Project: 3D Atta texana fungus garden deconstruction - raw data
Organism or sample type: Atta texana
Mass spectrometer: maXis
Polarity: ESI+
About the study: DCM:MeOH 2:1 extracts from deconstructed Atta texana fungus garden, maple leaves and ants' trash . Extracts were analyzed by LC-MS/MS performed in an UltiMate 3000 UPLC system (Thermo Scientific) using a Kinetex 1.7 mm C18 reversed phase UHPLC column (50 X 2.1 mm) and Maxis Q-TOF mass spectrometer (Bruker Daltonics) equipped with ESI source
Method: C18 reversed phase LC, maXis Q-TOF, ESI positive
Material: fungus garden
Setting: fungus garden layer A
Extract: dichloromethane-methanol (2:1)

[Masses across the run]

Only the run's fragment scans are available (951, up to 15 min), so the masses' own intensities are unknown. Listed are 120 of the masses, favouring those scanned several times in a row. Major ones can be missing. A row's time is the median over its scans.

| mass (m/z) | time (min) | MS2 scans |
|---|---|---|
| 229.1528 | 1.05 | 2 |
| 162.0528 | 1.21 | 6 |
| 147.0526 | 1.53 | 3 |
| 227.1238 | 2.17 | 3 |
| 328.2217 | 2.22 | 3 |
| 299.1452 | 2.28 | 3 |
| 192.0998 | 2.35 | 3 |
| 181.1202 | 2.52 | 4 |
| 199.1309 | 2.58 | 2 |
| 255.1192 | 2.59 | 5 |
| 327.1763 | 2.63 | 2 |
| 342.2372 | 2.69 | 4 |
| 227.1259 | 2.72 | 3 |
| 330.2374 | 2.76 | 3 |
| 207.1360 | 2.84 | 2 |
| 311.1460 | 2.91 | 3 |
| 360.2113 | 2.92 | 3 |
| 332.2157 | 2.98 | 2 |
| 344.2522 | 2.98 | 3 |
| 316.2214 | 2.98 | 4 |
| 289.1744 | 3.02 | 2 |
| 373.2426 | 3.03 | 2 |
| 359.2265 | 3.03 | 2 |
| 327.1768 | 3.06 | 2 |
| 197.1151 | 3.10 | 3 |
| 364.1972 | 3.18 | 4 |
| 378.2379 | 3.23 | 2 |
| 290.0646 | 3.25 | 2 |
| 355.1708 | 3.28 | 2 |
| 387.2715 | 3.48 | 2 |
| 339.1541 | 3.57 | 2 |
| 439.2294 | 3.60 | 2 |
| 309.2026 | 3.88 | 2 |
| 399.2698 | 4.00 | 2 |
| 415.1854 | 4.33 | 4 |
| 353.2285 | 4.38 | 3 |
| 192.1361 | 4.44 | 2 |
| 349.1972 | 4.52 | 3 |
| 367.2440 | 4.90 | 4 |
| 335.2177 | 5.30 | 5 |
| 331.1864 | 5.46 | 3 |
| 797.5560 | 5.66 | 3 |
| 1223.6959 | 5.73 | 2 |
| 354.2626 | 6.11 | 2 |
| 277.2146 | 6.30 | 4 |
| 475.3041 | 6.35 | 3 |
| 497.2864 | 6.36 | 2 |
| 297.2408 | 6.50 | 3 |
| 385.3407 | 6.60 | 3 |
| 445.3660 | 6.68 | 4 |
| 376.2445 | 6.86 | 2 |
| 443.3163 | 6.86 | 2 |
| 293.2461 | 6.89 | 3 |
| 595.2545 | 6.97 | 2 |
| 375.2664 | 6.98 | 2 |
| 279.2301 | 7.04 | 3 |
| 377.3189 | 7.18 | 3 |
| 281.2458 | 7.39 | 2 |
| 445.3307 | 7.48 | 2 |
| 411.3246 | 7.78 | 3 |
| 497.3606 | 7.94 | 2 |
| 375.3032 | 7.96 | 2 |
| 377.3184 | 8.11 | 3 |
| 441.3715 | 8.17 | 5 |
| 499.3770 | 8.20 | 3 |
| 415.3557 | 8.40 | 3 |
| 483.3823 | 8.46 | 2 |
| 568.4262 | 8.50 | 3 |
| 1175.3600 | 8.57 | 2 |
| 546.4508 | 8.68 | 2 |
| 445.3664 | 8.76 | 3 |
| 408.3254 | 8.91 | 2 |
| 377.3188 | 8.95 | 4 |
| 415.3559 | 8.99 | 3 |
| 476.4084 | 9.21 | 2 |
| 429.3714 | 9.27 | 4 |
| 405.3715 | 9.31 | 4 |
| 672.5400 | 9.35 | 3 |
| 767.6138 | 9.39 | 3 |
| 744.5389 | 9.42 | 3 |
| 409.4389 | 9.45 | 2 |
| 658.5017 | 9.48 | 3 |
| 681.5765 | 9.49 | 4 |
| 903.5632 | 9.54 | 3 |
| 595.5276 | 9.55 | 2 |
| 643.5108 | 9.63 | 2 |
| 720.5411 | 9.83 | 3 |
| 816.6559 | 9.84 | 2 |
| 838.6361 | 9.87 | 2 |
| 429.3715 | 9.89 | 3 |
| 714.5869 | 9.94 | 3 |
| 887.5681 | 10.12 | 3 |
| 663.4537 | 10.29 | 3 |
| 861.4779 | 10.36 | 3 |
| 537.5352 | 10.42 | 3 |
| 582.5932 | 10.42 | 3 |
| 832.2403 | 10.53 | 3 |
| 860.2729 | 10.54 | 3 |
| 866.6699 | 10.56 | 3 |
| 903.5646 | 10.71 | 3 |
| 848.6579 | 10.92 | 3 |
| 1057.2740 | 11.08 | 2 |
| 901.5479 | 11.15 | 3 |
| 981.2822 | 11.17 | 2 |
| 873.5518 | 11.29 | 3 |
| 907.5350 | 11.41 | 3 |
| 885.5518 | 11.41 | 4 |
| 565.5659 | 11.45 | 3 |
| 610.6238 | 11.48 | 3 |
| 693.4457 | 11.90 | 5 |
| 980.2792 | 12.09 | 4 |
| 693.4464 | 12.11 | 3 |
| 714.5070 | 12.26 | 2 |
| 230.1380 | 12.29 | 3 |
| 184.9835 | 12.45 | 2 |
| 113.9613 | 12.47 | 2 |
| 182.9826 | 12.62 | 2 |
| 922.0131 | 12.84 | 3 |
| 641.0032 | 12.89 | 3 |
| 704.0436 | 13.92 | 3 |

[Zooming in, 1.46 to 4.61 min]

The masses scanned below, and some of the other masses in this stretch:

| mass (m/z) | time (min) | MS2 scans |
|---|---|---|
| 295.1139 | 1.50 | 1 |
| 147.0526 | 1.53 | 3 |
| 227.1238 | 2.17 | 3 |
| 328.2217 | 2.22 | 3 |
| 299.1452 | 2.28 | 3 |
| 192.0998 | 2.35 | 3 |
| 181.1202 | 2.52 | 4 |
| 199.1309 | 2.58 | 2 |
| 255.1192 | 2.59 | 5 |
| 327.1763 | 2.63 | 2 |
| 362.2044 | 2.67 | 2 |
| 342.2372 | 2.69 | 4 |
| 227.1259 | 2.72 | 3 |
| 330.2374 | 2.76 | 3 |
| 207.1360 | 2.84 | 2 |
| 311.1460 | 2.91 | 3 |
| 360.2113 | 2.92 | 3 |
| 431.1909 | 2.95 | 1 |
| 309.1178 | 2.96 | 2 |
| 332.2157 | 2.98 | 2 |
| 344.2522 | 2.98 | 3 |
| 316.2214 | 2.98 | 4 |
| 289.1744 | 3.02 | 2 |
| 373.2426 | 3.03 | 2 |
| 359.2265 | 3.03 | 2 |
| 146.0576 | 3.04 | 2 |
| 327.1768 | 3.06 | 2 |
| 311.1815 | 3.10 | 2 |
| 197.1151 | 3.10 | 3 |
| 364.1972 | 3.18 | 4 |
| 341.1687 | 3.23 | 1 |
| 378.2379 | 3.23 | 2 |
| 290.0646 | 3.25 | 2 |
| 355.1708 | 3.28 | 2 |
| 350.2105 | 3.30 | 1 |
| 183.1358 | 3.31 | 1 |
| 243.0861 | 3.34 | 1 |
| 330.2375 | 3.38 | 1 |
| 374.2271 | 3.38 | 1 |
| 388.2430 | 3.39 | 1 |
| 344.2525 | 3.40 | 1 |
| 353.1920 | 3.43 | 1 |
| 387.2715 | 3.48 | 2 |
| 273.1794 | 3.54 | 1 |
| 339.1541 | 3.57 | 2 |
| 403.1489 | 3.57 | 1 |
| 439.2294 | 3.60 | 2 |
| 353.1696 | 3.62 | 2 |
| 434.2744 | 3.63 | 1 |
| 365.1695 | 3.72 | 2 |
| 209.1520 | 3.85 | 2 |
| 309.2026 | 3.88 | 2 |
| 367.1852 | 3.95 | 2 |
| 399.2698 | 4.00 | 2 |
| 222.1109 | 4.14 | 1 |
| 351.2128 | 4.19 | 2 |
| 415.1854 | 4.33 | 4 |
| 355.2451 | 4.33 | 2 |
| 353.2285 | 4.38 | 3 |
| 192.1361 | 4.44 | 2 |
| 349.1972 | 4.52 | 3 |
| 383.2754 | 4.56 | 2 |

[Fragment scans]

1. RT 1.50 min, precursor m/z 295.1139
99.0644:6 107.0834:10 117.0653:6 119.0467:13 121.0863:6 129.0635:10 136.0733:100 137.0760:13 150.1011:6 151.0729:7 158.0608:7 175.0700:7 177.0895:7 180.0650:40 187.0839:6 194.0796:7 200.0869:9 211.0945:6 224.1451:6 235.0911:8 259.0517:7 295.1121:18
Small ions: 121.0863 C5H13O3+, 117.0653 C4H9N2O2+.

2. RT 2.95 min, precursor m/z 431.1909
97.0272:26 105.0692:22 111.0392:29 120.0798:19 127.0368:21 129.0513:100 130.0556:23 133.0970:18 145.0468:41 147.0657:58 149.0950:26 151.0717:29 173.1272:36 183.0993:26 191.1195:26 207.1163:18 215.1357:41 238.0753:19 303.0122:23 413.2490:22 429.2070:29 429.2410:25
Small ions: 105.0692 C8H9+.

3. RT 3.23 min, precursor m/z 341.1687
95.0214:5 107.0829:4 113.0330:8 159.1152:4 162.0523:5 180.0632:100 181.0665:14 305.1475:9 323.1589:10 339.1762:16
Best ion formula, uncertain: C16H25N2O6+. A better scan would help confirm this. Estimated probability 0.80.
Peak formulas, by exact mass: 323.1589 = C16H23N2O5+

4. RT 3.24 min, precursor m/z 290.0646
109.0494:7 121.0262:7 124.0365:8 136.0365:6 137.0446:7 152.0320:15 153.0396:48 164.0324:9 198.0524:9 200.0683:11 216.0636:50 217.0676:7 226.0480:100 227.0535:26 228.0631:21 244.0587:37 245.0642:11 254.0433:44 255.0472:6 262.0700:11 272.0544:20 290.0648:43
Tentatively 3-(5-carboxy-2-hydroxyanilino)-4-hydroxybenzoic acid, O=C(O)c1ccc(O)c(Nc2cc(C(=O)O)ccc2O)c1 or a related isomer (C14H11NO6, [M+H]+).

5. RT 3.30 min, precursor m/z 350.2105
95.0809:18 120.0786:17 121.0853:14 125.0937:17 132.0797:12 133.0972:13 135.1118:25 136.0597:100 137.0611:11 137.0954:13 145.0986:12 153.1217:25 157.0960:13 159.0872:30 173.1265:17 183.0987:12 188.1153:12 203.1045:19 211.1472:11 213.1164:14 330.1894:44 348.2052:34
Small ions: 121.0853 C5H13O3+.

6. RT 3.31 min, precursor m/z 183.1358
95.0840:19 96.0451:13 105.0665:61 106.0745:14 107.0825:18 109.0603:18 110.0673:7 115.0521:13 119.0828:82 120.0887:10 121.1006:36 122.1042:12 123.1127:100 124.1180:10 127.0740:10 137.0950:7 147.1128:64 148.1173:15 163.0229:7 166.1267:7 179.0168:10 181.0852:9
Small ions: 121.1006 C9H13+.

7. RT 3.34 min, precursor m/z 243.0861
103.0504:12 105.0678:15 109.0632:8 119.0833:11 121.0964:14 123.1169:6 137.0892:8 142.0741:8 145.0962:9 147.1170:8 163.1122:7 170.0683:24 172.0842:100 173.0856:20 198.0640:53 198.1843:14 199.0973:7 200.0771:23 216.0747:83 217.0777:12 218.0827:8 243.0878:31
Best ion formula, uncertain: C12H11N4O2+. A better scan would help confirm this. Some main peaks are unassigned, so the spectrum may be mixed.

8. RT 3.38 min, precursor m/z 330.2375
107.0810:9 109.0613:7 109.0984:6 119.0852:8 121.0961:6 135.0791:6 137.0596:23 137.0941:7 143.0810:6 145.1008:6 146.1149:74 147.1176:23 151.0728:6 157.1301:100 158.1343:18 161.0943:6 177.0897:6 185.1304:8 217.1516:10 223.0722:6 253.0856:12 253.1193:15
Best ion formula, uncertain: C16H32N3O4+. A better scan would help confirm this. Some main peaks are unassigned, so the spectrum may be mixed.

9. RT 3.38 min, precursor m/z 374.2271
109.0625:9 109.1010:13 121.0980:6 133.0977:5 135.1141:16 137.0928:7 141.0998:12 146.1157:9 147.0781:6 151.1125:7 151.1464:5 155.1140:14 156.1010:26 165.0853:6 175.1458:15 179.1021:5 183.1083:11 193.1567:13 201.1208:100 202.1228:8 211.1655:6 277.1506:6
Best ion formula, uncertain: C17H32N3O6+. A better scan would help confirm this. Some main peaks are unassigned, so the spectrum may be mixed.

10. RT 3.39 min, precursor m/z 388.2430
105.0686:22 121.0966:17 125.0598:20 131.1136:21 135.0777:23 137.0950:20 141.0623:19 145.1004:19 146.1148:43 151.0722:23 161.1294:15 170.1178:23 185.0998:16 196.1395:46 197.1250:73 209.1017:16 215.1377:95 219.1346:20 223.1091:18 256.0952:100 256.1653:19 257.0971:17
Best ion formula, uncertain: C18H34N3O6+.

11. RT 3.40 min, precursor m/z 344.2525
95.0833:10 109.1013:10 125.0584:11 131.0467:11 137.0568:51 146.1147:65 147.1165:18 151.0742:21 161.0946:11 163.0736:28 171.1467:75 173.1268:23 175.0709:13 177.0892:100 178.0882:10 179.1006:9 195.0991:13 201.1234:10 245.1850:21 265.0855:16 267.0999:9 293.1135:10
Small ions: 109.1013 C8H13+.

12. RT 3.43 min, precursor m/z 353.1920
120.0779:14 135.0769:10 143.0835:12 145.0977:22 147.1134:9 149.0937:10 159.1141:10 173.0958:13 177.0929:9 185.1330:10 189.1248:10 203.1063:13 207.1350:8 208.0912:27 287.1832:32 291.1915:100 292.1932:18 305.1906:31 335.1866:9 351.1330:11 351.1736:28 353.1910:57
Best ion formula, uncertain: C17H30NaO6+. A better scan would help confirm this. Estimated probability 0.90.
Peak formulas, by exact mass: 353.1910 = C17H30NaO6+ precursor | 291.1915 = C16H28NaO3+ | 287.1832 = C13H28NaO5+ | 207.1350 = C11H20NaO2+ | 189.1248 = C11H18NaO+ | 185.1330 = C14H17+ | 173.0958 = C12H13O+ | 149.0937 = C8H14NaO+

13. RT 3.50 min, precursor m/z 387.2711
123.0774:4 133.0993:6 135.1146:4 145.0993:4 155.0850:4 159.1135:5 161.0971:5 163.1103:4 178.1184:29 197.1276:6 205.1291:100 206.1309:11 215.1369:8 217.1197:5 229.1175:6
Ion formula C20H36N4NaO2+; adduct and structure open. A better scan would help confirm this.

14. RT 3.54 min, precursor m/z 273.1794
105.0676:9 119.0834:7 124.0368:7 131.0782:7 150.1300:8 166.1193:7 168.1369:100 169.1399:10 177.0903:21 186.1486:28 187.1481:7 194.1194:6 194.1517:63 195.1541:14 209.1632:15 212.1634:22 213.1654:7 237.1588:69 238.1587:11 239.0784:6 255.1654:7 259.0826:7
Best ion formula, uncertain: C13H25N2O4+. A better scan would help confirm this.

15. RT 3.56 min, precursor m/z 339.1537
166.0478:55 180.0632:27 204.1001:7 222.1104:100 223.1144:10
C16H23N2O6+; most likely C16H22N2O6 as [M+H]+. No structure assigned. Estimated probability 0.76.
Structure candidates for C16H22N2O6 [M+H]+, most likely first: CC(C)CC(Nc1cc(C(=O)O)ccc1O)C(=O)NC(C)C(=O)O (in silico) 15% | not listed 85%

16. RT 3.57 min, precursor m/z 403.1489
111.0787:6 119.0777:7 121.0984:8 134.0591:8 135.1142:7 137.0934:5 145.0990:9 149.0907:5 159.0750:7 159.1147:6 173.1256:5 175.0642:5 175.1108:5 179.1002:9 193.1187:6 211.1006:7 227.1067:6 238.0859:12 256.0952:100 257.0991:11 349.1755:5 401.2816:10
Best ion formula, uncertain: C20H23N2O7+. Estimated probability 0.58.
Peak formulas, by exact mass: 256.0952 = C15H14NO3+ | 238.0859 = C15H12NO2+ | 227.1067 = C15H15O2+ | 175.1108 = C12H15O+ | 134.0591 = C8H8NO+
Structure candidates for C20H19NO7 [M+NH4]+, most likely first: CC(=O)OC(OC(C)=O)C12C=CC(O1)C1C(=O)N(c3cccc(C)c3)C(=O)C12 37% | CC(=O)OC(OC(C)=O)C12C=CC(O1)C1C(=O)N(Cc3ccccc3)C(=O)C12 4% | not listed 59%

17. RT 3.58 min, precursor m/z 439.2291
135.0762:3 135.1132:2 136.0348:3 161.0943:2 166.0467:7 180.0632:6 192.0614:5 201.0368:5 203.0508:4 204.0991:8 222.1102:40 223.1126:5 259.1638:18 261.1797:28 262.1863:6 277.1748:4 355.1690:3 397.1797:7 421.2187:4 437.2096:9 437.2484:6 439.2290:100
Best ion formula, uncertain: C21H36NaO8+. A better scan would help confirm this.

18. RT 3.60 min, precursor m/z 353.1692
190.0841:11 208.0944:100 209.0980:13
Best ion formula, uncertain: C17H25N2O6+. Estimated probability 0.68.
Structure candidates for C17H24N2O6 [M+H]+, most likely first: CC(C)C(NC(=O)C(Nc1cc(C(=O)O)ccc1O)C(C)C)C(=O)O (in silico) 15% | not listed 85%

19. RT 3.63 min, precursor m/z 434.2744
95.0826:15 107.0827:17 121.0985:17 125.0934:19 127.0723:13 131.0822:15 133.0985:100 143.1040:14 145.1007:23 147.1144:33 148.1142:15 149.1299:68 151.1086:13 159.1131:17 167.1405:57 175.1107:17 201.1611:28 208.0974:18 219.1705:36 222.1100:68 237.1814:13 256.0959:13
Ion formula C21H40NO8+; adduct and structure open. Some main peaks are unassigned, so the spectrum may be mixed.

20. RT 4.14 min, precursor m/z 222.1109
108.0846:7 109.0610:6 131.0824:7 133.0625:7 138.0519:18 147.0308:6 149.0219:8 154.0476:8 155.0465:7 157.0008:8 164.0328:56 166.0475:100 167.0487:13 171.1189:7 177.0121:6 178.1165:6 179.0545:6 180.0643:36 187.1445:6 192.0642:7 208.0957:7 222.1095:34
Losses from the precursor: C3H6 to 180.0643, C4H8 to 166.0475.

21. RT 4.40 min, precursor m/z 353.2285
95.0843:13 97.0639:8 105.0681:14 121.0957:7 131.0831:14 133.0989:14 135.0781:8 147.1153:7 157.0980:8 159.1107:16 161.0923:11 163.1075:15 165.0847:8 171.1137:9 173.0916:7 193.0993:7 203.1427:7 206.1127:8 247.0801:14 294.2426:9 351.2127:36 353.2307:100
Small ions: 163.1075 C6H15N2O3+.

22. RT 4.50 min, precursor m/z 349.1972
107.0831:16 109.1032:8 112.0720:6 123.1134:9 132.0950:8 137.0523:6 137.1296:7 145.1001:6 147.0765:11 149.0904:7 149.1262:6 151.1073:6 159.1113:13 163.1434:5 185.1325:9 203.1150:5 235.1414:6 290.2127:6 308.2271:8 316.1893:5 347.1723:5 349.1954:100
Small ions: 163.1434 C7H19N2O2+, 151.1073 C5H15N2O3+, 147.0765 C5H11N2O3+.

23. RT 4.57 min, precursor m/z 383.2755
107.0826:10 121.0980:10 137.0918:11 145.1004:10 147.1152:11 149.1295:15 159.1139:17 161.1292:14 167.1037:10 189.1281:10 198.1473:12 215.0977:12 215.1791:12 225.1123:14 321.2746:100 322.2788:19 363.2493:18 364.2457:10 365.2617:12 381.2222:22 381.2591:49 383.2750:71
Best ion formula, uncertain: C20H40NaO5+. Another ion of the same compound would help confirm this.

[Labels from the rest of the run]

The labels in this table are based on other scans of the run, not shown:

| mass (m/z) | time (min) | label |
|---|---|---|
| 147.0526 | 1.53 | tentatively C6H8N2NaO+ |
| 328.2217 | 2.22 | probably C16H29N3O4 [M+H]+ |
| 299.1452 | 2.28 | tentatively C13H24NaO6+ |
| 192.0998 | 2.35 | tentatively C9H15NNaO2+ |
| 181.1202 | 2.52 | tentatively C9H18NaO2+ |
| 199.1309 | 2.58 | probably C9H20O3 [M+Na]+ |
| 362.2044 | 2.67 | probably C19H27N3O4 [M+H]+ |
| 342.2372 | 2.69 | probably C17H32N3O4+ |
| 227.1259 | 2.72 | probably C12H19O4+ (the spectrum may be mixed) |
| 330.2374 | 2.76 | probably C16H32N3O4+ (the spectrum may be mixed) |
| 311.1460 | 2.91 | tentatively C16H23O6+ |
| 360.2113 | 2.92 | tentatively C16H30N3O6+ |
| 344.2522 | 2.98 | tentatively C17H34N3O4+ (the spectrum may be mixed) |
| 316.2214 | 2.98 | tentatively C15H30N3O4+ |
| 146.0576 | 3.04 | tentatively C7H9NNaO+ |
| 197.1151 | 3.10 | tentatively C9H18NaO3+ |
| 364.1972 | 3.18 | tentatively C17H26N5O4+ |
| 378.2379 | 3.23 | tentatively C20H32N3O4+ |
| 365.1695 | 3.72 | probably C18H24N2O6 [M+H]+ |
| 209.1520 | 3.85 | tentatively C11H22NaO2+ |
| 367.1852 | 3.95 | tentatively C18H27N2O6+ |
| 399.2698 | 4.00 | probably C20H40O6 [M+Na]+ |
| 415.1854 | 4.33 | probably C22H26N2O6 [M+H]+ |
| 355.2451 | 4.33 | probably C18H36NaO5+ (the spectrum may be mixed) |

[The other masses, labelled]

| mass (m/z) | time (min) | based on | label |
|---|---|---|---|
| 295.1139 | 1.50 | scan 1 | unknown |
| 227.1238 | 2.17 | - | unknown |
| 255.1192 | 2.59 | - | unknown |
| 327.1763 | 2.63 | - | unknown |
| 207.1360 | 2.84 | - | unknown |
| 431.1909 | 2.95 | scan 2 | unknown |
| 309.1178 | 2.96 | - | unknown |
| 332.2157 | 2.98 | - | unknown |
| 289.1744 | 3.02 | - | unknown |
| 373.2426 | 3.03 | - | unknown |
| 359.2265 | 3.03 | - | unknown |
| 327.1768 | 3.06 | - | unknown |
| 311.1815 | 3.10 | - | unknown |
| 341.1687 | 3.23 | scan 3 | tentatively C16H25N2O6+ |
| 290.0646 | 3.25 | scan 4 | tentatively 3-(5-carboxy-2-hydroxyanilino)-4-hydroxybenzoic acid or an isomer, C14H11NO6 [M+H]+ |
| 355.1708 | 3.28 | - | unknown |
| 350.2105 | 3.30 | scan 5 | unknown |
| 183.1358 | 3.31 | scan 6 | unknown |
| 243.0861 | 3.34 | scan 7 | tentatively C12H11N4O2+ (the spectrum may be mixed) |
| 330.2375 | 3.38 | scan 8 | tentatively C16H32N3O4+ (the spectrum may be mixed) |
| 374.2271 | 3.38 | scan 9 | tentatively C17H32N3O6+ (the spectrum may be mixed) |
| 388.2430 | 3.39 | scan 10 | tentatively C18H34N3O6+ |
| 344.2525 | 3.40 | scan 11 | unknown |
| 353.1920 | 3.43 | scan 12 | tentatively C17H30NaO6+ |
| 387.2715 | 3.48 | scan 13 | probably C20H36N4NaO2+ |
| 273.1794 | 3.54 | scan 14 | tentatively C13H25N2O4+ |
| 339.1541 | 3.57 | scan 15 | probably C16H22N2O6 [M+H]+ |
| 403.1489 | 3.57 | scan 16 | tentatively C20H23N2O7+ |
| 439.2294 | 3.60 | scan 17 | tentatively C21H36NaO8+ |
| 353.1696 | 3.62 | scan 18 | tentatively C17H25N2O6+ |
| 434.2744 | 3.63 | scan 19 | probably C21H40NO8+ (the spectrum may be mixed) |
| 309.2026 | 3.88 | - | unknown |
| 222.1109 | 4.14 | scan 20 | unknown |
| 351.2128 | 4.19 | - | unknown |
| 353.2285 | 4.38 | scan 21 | unknown |
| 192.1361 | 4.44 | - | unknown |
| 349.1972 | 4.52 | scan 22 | unknown |
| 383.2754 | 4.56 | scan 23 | tentatively C20H40NaO5+ |